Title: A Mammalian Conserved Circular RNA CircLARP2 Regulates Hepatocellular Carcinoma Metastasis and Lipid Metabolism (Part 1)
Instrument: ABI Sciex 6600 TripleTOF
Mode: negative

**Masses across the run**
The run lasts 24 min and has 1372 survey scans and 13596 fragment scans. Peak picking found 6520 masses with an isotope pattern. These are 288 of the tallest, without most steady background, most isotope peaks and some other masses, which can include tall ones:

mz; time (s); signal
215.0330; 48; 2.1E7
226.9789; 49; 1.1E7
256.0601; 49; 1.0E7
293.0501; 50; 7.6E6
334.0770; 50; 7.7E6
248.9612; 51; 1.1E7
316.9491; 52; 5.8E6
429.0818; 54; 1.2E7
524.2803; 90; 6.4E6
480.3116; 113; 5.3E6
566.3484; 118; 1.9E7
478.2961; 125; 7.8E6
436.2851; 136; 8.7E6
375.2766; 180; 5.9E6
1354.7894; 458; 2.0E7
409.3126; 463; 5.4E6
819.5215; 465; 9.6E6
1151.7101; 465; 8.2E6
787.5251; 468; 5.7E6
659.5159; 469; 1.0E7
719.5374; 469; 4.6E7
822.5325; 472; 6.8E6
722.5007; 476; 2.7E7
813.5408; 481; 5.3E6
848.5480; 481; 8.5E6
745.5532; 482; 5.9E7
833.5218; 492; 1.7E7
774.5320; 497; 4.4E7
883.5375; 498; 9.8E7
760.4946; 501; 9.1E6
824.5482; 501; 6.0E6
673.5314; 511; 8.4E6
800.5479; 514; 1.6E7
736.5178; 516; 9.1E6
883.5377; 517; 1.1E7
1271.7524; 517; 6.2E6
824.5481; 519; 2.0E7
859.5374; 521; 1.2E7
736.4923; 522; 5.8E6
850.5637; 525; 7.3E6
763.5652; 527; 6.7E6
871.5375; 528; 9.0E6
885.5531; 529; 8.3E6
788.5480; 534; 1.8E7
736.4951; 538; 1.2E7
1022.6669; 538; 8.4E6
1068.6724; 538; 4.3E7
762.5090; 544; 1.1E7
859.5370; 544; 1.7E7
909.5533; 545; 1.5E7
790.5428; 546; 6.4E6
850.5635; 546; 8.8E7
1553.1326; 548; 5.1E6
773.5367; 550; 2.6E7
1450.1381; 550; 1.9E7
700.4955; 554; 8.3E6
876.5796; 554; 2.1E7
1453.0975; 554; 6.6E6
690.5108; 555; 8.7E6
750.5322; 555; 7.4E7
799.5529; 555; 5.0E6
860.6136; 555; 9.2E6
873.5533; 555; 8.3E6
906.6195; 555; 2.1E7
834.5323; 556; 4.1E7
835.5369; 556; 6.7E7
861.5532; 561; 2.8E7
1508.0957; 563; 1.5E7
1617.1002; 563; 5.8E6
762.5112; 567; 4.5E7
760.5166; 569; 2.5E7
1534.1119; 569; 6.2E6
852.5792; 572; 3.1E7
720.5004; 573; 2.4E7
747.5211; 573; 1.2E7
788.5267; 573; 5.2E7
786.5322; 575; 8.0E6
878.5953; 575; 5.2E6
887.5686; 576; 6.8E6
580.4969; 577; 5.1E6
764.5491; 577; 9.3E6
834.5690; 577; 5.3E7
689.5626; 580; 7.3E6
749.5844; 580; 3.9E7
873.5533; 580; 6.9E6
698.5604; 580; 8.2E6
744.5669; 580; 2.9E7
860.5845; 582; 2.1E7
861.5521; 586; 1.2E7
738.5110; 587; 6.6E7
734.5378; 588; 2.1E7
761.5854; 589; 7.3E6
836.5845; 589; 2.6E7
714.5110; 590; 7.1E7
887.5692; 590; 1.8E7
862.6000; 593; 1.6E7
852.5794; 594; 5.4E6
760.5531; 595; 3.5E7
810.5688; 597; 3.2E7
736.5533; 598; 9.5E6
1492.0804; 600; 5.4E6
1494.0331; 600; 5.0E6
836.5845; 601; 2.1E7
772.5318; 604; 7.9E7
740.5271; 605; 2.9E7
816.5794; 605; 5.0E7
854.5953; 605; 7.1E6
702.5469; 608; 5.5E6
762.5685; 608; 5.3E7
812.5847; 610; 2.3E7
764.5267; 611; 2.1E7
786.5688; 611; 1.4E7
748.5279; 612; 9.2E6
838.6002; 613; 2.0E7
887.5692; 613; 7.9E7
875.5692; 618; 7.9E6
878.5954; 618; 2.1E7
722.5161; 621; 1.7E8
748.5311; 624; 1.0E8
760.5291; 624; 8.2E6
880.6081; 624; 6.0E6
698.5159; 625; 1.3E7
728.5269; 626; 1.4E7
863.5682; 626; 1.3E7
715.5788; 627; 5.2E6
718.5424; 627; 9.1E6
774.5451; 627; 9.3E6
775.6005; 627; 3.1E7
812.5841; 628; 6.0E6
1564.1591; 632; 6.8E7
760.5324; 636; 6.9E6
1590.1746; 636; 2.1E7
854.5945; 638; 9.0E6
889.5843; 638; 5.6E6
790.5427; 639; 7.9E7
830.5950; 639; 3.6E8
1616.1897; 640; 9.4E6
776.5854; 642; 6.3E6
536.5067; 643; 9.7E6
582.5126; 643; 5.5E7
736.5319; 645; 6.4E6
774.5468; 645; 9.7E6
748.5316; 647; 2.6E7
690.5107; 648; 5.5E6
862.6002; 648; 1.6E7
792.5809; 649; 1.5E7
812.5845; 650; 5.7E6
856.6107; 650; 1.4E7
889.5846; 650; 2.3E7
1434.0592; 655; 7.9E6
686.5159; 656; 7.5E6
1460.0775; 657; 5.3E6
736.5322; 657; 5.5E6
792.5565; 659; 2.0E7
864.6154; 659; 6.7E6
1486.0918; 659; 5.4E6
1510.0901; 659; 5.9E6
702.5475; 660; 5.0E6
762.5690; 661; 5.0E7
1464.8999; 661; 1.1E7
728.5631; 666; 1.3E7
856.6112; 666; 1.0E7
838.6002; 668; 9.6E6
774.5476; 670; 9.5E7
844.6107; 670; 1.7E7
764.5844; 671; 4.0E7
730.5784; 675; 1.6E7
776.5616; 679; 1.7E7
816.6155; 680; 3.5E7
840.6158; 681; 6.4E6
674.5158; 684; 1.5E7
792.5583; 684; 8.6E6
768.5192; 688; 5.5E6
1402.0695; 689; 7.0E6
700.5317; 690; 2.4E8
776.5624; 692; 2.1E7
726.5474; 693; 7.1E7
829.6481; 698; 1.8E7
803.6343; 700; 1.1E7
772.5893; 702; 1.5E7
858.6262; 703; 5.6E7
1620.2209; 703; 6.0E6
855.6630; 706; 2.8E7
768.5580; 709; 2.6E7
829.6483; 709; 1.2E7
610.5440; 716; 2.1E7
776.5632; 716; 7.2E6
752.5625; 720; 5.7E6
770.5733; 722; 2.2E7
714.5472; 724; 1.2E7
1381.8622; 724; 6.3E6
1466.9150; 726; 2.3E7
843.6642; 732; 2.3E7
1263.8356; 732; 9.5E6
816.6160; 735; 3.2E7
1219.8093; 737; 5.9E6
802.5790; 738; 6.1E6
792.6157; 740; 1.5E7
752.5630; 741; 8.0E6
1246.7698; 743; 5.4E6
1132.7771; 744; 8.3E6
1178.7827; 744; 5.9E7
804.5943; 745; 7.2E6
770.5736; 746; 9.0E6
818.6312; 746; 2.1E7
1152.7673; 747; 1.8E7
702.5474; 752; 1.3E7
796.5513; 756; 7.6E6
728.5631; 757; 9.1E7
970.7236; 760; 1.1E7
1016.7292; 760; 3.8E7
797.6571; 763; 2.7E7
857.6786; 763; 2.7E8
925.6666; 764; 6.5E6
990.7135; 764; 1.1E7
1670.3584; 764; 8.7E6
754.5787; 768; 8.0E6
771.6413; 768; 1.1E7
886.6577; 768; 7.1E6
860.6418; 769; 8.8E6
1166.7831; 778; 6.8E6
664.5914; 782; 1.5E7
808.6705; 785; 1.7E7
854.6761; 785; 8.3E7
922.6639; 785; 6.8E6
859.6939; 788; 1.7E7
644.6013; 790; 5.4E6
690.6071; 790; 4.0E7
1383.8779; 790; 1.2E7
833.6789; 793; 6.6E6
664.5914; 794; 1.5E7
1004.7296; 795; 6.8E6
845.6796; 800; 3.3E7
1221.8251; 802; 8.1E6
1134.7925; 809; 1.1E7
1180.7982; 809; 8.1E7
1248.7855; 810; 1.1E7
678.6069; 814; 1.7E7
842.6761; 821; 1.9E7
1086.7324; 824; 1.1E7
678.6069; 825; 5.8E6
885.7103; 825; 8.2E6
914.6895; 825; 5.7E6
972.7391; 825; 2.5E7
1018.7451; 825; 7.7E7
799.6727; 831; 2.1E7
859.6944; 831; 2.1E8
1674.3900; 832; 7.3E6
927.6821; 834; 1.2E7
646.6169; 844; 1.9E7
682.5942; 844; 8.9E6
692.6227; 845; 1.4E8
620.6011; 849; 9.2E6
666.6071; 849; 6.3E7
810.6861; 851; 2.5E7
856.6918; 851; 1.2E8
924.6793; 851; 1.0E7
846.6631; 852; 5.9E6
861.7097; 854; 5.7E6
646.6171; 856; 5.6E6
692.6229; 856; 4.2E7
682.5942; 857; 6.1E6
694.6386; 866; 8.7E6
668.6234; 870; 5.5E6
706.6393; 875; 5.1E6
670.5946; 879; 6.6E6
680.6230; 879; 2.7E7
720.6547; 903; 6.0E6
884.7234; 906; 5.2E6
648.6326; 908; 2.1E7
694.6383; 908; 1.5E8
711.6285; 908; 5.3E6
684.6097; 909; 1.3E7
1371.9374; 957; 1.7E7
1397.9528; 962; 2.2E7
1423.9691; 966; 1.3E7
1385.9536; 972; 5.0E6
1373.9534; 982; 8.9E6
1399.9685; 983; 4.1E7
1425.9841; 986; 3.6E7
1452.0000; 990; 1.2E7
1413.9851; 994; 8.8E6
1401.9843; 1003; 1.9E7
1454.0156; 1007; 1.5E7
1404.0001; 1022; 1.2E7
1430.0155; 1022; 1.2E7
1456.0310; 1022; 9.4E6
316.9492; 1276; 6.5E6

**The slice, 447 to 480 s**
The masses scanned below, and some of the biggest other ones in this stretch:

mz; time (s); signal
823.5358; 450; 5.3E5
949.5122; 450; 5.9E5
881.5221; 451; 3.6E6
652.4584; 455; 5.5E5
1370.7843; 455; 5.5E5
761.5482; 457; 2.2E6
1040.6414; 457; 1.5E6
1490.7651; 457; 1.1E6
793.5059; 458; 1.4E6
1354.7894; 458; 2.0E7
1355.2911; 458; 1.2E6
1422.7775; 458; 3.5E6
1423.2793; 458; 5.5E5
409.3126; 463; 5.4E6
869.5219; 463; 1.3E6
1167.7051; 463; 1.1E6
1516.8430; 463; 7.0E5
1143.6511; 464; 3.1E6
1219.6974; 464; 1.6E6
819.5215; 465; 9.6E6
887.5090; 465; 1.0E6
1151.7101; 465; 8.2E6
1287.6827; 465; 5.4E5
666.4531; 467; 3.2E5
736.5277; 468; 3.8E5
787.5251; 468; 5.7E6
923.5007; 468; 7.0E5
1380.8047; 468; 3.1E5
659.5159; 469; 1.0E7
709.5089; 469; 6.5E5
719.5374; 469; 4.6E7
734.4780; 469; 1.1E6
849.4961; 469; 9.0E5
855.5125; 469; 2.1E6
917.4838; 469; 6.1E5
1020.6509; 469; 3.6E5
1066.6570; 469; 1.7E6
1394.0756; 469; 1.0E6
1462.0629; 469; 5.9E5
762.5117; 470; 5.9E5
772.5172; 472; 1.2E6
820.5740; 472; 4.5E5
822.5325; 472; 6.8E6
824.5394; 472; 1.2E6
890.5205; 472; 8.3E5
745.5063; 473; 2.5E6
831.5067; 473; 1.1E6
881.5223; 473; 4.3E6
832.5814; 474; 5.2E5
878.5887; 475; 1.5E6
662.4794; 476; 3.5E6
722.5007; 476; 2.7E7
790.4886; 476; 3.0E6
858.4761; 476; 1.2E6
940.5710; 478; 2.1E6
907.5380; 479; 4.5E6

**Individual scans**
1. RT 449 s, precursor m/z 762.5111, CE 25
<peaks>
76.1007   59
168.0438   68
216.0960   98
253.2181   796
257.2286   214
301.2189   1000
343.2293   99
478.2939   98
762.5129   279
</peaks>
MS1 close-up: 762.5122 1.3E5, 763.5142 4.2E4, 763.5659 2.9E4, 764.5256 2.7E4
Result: Likely formula C43H74NO8P ([M-H]-, ion C43H73NO8P-). Likely class: Glycerophospholipids.
Peak assignments: 168.0438 C4H11NO4P- | 253.2181 C16H29O2- | 257.2286 C19H29- | 301.2189 C20H29O2- | 343.2293 C22H31O3- | 762.5129 C43H73NO8P- (precursor)

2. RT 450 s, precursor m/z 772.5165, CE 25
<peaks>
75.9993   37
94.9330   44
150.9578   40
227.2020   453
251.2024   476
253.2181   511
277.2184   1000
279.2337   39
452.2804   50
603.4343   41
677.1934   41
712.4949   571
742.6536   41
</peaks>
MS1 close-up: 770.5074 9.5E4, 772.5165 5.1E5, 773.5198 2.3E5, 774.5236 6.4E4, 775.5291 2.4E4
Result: PC 32:3, C40H74NO8P, [M+HCOO]-; phosphatidylcholine by its class-specific fragments.
Peak assignments: 227.2020 C14H27O2- | 251.2024 C16H27O2- | 253.2181 C16H29O2- | 277.2184 C18H29O2- | 452.2804 C21H43NO7P- | 712.4949 C39H71NO8P- (loss of C2H4O2)

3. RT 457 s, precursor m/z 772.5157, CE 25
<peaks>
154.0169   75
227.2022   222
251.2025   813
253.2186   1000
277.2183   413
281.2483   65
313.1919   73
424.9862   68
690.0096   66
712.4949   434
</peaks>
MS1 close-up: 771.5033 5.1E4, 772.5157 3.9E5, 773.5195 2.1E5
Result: Level 3: PC 16:1_16:2 | C40H74NO8P | [M+HCOO]-.
Peak assignments: 227.2022 C14H27O2- | 251.2025 C16H27O2- | 253.2186 C16H29O2- | 277.2183 C18H29O2- | 712.4949 C39H71NO8P- (loss of C2H4O2)

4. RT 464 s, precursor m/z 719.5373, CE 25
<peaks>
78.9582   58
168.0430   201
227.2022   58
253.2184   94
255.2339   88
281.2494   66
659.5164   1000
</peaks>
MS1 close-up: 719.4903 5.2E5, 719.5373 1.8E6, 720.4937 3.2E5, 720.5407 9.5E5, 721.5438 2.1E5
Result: Lipid: SM 32:1;O2 (C37H75N2O6P, [M+HCOO]-).
Peak assignments: 168.0430 C4H11NO4P- | 227.2022 C14H27O2- | 253.2184 C16H29O2- | 255.2339 C16H31O2- | 281.2494 C18H33O2- | 659.5164 C36H72N2O6P- (loss of C2H4O2)

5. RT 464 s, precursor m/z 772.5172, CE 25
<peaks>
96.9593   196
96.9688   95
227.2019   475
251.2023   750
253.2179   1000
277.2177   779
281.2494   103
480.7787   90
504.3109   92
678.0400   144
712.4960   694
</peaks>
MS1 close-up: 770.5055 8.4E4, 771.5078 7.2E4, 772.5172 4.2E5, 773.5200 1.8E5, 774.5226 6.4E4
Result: [M+HCOO]- of PC 32:3, C40H74NO8P (rule-based lipid annotation).
Peak assignments: 227.2019 C14H27O2- | 251.2023 C16H27O2- | 253.2179 C16H29O2- | 277.2177 C18H29O2- | 281.2494 C18H33O2- | 504.3109 C25H47NO7P- | 712.4960 C39H71NO8P- (loss of C2H4O2)

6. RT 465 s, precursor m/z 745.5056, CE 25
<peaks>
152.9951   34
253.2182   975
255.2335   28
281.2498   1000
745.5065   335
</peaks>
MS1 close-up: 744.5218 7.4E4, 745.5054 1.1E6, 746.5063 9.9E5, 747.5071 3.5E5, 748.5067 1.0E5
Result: Level 3: PG 16:1_18:1 | C40H75O10P | [M-H]-.
Peak assignments: 253.2182 C16H29O2- | 281.2498 C18H33O2- | 745.5065 C40H74O10P- (precursor)

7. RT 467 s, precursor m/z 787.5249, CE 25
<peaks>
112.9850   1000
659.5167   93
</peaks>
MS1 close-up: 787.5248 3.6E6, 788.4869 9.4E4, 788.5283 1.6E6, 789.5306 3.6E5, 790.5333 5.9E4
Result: Comes out with scan 4, and together they fit one molecule, C37H75N2O6P, as [M+HCOO]- there and [M+HCOO+HCOONa]- here. So this ion is probably C39H77N2NaO10P-.

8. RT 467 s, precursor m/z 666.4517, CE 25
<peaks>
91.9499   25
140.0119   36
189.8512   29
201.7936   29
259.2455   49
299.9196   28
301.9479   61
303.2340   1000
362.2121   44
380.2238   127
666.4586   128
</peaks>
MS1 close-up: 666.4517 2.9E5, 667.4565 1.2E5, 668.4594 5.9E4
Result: Likely formula C37H66NO7P ([M-H]-, ion C37H65NO7P-).
Peak assignments: 303.2340 C20H31O2- | 362.2121 C17H33NO5P- | 666.4586 C37H65NO7P- (precursor)

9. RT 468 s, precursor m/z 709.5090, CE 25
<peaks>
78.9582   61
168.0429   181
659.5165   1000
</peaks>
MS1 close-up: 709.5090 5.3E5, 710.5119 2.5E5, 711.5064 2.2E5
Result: Comes out with scan 4, and together they fit one molecule, C37H75N2O6P, as [M+HCOO]- there and [M+Cl]- here. That would make the ion C37H75ClN2O6P-.

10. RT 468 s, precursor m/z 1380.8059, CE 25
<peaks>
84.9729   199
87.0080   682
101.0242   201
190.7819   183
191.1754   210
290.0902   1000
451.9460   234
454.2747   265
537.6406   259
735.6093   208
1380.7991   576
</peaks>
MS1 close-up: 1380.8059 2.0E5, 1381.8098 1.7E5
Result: Likely formula C67H119N3O26 ([M-H]-, ion C67H118N3O26-).

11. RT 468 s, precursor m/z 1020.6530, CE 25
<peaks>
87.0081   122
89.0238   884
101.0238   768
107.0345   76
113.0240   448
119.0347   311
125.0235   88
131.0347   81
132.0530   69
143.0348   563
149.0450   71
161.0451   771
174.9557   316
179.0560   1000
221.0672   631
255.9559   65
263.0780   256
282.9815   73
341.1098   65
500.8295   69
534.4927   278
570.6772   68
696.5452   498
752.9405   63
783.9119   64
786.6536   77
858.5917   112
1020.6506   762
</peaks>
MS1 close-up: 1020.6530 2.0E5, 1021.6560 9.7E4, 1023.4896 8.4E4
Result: Tentatively iGb3Cer d18:1/16:1, CCCCCCCCCC=CCCCCC(=O)NC(COC1OC(CO)C(OC2OC(CO)C(O)C(OC3OC(CO)C(O)C(O)C3O)C2O)C(O)C1O)C(O)C=CCCCCCCCCCCCCC or a related isomer (C52H95NO18, [M-H]-).
Peak assignments: 87.0081 C3H3O3- | 89.0238 C3H5O3- | 101.0238 C4H5O3- | 107.0345 C3H7O4- | 113.0240 C5H5O3- | 119.0347 C4H7O4- | 131.0347 C5H7O4- | 143.0348 C6H7O4- | 179.0560 C6H11O6- | 221.0672 C8H13O7- | 263.0780 C10H15O8- | 341.1098 C12H21O11- | 696.5452 C40H74NO8- | 858.5917 C50H82O11-• | 1020.6506 C52H94NO18- (precursor)

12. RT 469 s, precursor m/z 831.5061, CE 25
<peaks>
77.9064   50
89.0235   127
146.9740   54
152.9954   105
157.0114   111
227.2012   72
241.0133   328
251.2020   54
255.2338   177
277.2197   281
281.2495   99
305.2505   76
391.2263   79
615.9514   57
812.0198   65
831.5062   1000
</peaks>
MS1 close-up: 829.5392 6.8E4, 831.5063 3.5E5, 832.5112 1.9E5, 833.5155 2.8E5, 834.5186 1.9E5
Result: PI 34:3, C43H77O13P, [M-H]-; phosphatidylinositol by its class-specific fragments.
Peak assignments: 152.9954 C3H6O5P- | 241.0133 C6H10O8P- | 251.2020 C16H27O2- | 255.2338 C16H31O2- | 281.2495 C18H33O2- | 305.2505 C20H33O2- | 391.2263 C19H36O6P- | 831.5062 C43H76O13P- (precursor)

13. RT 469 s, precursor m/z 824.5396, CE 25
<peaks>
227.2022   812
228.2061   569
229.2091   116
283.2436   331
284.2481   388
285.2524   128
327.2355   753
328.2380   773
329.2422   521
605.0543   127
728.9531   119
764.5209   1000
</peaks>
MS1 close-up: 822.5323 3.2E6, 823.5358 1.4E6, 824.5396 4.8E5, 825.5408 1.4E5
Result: Tentative composition C45H77NO10P-. What was isolated is the M+2 isotope of that ion.

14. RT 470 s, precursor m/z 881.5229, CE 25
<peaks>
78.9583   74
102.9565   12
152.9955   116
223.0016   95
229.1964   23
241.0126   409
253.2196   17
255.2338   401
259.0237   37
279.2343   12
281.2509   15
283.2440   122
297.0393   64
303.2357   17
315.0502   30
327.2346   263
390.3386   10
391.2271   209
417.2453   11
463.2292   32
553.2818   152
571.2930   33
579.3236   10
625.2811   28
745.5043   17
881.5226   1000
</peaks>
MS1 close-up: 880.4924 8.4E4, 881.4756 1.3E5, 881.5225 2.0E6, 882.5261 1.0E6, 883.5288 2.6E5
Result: [M-H]- of PI 16:0_22:6, C47H79O13P (rule-based lipid annotation). Chain lengths come from the fragments; sn-positions and double-bond positions are open.
Peak assignments: 152.9955 C3H6O5P- | 223.0016 C6H8O7P- | 229.1964 C17H25- | 241.0126 C6H10O8P- | 255.2338 C16H31O2- | 259.0237 C6H12O9P- | 283.2440 C21H31- | 297.0393 C9H14O9P- | 315.0502 C9H16O10P- | 327.2346 C22H31O2- | 391.2271 C19H36O6P- | 463.2292 C32H31O3- | 553.2818 C25H46O11P- | 571.2930 C32H43O9- | 625.2811 C31H46O11P- | 745.5043 C40H74O10P- (loss of C7H4O3) | 881.5226 C47H78O13P- (precursor)

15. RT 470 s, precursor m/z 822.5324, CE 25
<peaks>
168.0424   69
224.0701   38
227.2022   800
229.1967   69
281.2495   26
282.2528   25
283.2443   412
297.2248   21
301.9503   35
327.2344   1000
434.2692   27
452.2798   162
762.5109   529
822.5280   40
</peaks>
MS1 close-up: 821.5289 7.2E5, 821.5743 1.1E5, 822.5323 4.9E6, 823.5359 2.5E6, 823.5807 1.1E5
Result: PC 14:0_22:6, C44H76NO8P, [M+HCOO]-; phosphatidylcholine by its class-specific fragments.
Peak assignments: 227.2022 C14H27O2- | 229.1967 C17H25- | 283.2443 C21H31- | 327.2344 C22H31O2- | 452.2798 C21H43NO7P- | 762.5109 C43H73NO8P- (loss of C2H4O2) | 822.5280 C45H77NO10P- (precursor)

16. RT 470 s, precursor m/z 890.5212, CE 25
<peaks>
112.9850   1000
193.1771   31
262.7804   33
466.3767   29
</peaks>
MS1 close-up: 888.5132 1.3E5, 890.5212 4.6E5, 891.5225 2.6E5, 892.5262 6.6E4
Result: Elutes with scan 15, and the two masses fit one molecule, C44H76NO8P, as [M+HCOO]- there and [M+HCOO+HCOONa]- here. That would make the ion C46H78NNaO12P-.

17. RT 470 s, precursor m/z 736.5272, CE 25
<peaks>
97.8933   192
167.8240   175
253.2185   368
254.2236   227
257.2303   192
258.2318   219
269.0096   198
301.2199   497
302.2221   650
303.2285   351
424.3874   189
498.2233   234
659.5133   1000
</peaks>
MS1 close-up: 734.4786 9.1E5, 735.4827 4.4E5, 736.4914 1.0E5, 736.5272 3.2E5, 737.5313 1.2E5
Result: Appears at about the same time as scan 4, and the two masses fit one molecule, C37H75N2O6P, as [M+HCOO]- there and [M+NO3]- here. Without that clue: Tentative composition C39H77ClN2O6P-. What was isolated is the M+1 isotope of that ion.

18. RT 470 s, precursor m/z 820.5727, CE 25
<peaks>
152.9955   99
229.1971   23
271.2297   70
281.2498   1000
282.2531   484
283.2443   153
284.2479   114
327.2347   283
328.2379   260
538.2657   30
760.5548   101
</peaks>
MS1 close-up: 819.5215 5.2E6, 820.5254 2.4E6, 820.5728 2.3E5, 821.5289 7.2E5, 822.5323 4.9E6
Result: Tentatively the lipid PC 34:1;O (C42H82NO9P, [M+HCOO]-). The spectrum may be mixed.
Peak assignments: 152.9955 C3H6O5P- | 271.2297 C16H31O3- | 281.2498 C18H33O2- | 283.2443 C21H31- | 327.2347 C22H31O2-

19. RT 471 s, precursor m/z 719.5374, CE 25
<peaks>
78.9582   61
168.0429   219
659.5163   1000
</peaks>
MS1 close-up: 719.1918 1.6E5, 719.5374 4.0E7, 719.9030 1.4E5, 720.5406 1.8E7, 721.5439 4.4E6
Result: Probably SM 32:1;O2, C37H75N2O6P, as [M+HCOO]-.
Peak assignments: 168.0429 C4H11NO4P- | 659.5163 C36H72N2O6P- (loss of C2H4O2)

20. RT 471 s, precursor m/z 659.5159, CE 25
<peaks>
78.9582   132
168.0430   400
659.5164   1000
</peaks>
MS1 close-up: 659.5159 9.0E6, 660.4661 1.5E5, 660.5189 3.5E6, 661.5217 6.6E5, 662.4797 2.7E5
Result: Elutes with scan 4, whose fragments include this mass, so it may be a piece formed before the scan. From this scan alone: Probably SM 31:1;O2, C36H73N2O6P, as [M-H]-.
Peak assignments: 168.0430 C4H11NO4P- | 659.5164 C36H72N2O6P- (precursor)

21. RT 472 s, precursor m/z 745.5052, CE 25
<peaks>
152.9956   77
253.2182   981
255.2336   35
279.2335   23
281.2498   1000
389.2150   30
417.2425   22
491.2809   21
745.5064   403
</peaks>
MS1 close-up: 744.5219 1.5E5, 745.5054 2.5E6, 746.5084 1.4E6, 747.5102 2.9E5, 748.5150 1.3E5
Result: [M-H]- of PG 16:1_18:1, C40H75O10P (rule-based lipid annotation).
Peak assignments: 152.9956 C3H6O5P- | 253.2182 C16H29O2- | 281.2498 C18H33O2- | 745.5064 C40H74O10P- (precursor)

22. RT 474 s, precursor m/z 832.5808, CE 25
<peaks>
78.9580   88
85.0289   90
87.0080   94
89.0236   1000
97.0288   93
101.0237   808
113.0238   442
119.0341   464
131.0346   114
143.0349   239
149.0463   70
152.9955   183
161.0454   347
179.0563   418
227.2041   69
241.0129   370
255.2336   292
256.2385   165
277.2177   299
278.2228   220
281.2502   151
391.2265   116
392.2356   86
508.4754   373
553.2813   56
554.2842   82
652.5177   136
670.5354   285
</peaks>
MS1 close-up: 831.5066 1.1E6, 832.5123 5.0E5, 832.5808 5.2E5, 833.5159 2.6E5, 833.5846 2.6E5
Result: Tentative composition C44H82NO13-.

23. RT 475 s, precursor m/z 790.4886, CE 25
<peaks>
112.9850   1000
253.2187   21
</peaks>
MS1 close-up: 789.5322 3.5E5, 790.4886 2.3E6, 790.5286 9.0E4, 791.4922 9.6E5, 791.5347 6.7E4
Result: The ion is C38H74NNaO12P-. Another ion of the same compound would help confirm this.

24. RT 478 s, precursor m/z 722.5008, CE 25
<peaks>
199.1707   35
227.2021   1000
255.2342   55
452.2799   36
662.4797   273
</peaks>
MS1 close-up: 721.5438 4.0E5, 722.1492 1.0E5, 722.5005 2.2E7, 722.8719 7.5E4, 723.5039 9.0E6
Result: Fragments are those of a phosphatidylcholine. Mass fits PC 14:0_14:0, C36H72NO8P, as [M+HCOO]-.
Peak assignments: 227.2021 C14H27O2- | 255.2342 C16H31O2- | 662.4797 C35H69NO8P- (loss of C2H4O2)

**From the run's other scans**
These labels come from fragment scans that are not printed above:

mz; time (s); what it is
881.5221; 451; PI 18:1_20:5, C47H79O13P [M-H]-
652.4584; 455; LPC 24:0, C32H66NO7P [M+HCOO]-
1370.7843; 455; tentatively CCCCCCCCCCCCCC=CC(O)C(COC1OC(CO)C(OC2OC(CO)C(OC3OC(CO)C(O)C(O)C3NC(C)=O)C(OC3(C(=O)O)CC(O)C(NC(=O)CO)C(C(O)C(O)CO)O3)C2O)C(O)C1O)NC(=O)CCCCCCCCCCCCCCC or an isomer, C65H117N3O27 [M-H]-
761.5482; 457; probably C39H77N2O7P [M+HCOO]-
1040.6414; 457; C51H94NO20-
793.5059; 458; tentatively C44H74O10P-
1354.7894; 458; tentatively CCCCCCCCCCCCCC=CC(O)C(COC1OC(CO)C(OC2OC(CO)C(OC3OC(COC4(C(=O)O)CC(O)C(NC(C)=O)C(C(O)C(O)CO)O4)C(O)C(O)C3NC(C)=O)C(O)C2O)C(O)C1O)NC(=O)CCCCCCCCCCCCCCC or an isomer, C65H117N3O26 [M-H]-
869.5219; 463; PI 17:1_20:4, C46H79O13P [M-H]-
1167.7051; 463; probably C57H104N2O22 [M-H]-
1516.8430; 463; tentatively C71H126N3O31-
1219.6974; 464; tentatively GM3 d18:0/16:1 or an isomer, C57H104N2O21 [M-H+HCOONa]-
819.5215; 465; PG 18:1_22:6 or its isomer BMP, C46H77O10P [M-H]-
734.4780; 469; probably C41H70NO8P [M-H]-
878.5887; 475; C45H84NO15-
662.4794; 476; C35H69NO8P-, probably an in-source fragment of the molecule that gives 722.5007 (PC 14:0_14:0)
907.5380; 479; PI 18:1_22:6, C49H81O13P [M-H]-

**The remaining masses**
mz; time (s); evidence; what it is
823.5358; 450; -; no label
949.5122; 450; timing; probably [M-H+HCOONa]- of the molecule that gives 881.5221 (PI 18:1_20:5)
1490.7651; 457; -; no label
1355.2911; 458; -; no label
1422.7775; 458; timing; probably [M-H+HCOONa]- of the molecule that gives 1354.7894 (C65H117N3O26)
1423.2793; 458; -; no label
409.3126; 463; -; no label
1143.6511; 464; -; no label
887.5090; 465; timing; probably [M-H+HCOONa]- of the molecule that gives 819.5215 (PG 18:1_22:6 or its isomer BMP)
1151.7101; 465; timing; probably [M-H]- of the molecule that gives 1219.6974 (tentatively GM3 d18:0/16:1 or an isomer)
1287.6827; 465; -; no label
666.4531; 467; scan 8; probably C37H66NO7P [M-H]-
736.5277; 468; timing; probably [M+NO3]- of the molecule that gives 719.5374 (SM 32:1;O2)
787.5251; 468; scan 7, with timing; probably [M+HCOO+HCOONa]- of the molecule that gives 719.5374 (SM 32:1;O2)
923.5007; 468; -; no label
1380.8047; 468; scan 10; probably C67H119N3O26 [M-H]-
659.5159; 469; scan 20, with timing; likely SM 31:1;O2, C36H73N2O6P [M-H]-, though it may just be an in-source fragment of the molecule that gives 719.5374 (SM 32:1;O2)
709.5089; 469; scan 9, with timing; probably [M+Cl]- of the molecule that gives 719.5374 (SM 32:1;O2)
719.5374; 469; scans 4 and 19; SM 32:1;O2, C37H75N2O6P [M+HCOO]-
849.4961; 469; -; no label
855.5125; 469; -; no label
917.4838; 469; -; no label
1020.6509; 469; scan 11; tentatively iGb3Cer d18:1/16:1 or an isomer, C52H95NO18 [M-H]-
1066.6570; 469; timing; probably [M+HCOO]- of the molecule that gives 1020.6509 (tentatively iGb3Cer d18:1/16:1 or an isomer)
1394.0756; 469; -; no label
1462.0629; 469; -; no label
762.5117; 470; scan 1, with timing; C43H73NO8P-, probably an in-source fragment of the molecule that gives 822.5325 (PC 14:0_22:6)
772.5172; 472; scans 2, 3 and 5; PC 32:3, C40H74NO8P [M+HCOO]-
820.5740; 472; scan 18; tentatively PC 34:1;O, C42H82NO9P [M+HCOO]- (the spectrum may be mixed)
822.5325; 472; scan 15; PC 14:0_22:6, C44H76NO8P [M+HCOO]-
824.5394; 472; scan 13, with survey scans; probably an isotope peak of 822.5325
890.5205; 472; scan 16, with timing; probably [M+HCOO+HCOONa]- of the molecule that gives 822.5325 (PC 14:0_22:6)
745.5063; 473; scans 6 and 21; PG 16:1_18:1 or its isomer BMP, C40H75O10P [M-H]-
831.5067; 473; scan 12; PI 34:3, C43H77O13P [M-H]-
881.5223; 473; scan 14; PI 16:0_22:6, C47H79O13P [M-H]-
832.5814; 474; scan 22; tentatively C44H82NO13-
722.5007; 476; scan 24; PC 14:0_14:0, C36H72NO8P [M+HCOO]-
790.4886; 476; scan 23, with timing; probably [M+HCOO+HCOONa]- of the molecule that gives 722.5007 (PC 14:0_14:0)
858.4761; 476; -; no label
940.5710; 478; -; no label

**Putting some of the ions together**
- At 451 s, 2 masses probably come from one molecule, PI 18:1_20:5 (C47H79O13P): 881.5221 [M-H]- and 949.5122 [M-H+HCOONa]-.
- At 458 s, 2 masses probably come from one molecule, tentatively CCCCCCCCCCCCCC=CC(O)C(COC1OC(CO)C(OC2OC(CO)C(OC3OC(COC4(C(=O)O)CC(O)C(NC(C)=O)C(C(O)C(O)CO)O4)C(O)C(O)C3NC(C)=O)C(O)C2O)C(O)C1O)NC(=O)CCCCCCCCCCCCCCC or an isomer (C65H117N3O26): 1354.7894 [M-H]- and 1422.7775 [M-H+HCOONa]-.
- At 464 s, 2 masses probably come from one molecule, tentatively GM3 d18:0/16:1 or an isomer (C57H104N2O21): 1219.6974 [M-H+HCOONa]- and 1151.7101 [M-H]-.
- At 465 s, 2 masses probably come from one molecule, PG 18:1_22:6 or its isomer BMP (C46H77O10P): 819.5215 [M-H]- and 887.5090 [M-H+HCOONa]-.
- At 469 s, 4 masses probably come from one molecule, SM 32:1;O2 (C37H75N2O6P): 719.5374 [M+HCOO]-, 709.5089 [M+Cl]-, 736.5277 [M+NO3]- and 787.5251 [M+HCOO+HCOONa]-.
- At 469 s, 2 masses probably come from one molecule, tentatively iGb3Cer d18:1/16:1 or an isomer (C52H95NO18): 1020.6509 [M-H]- and 1066.6570 [M+HCOO]-.
- At 472 s, 3 masses probably come from one molecule, PC 14:0_22:6 (C44H76NO8P): 822.5325 [M+HCOO]-, 890.5205 [M+HCOO+HCOONa]- and 762.5117 fragment.
- At 476 s, 3 masses probably come from one molecule, PC 14:0_14:0 (C36H72NO8P): 722.5007 [M+HCOO]-, 790.4886 [M+HCOO+HCOONa]- and 662.4794 fragment.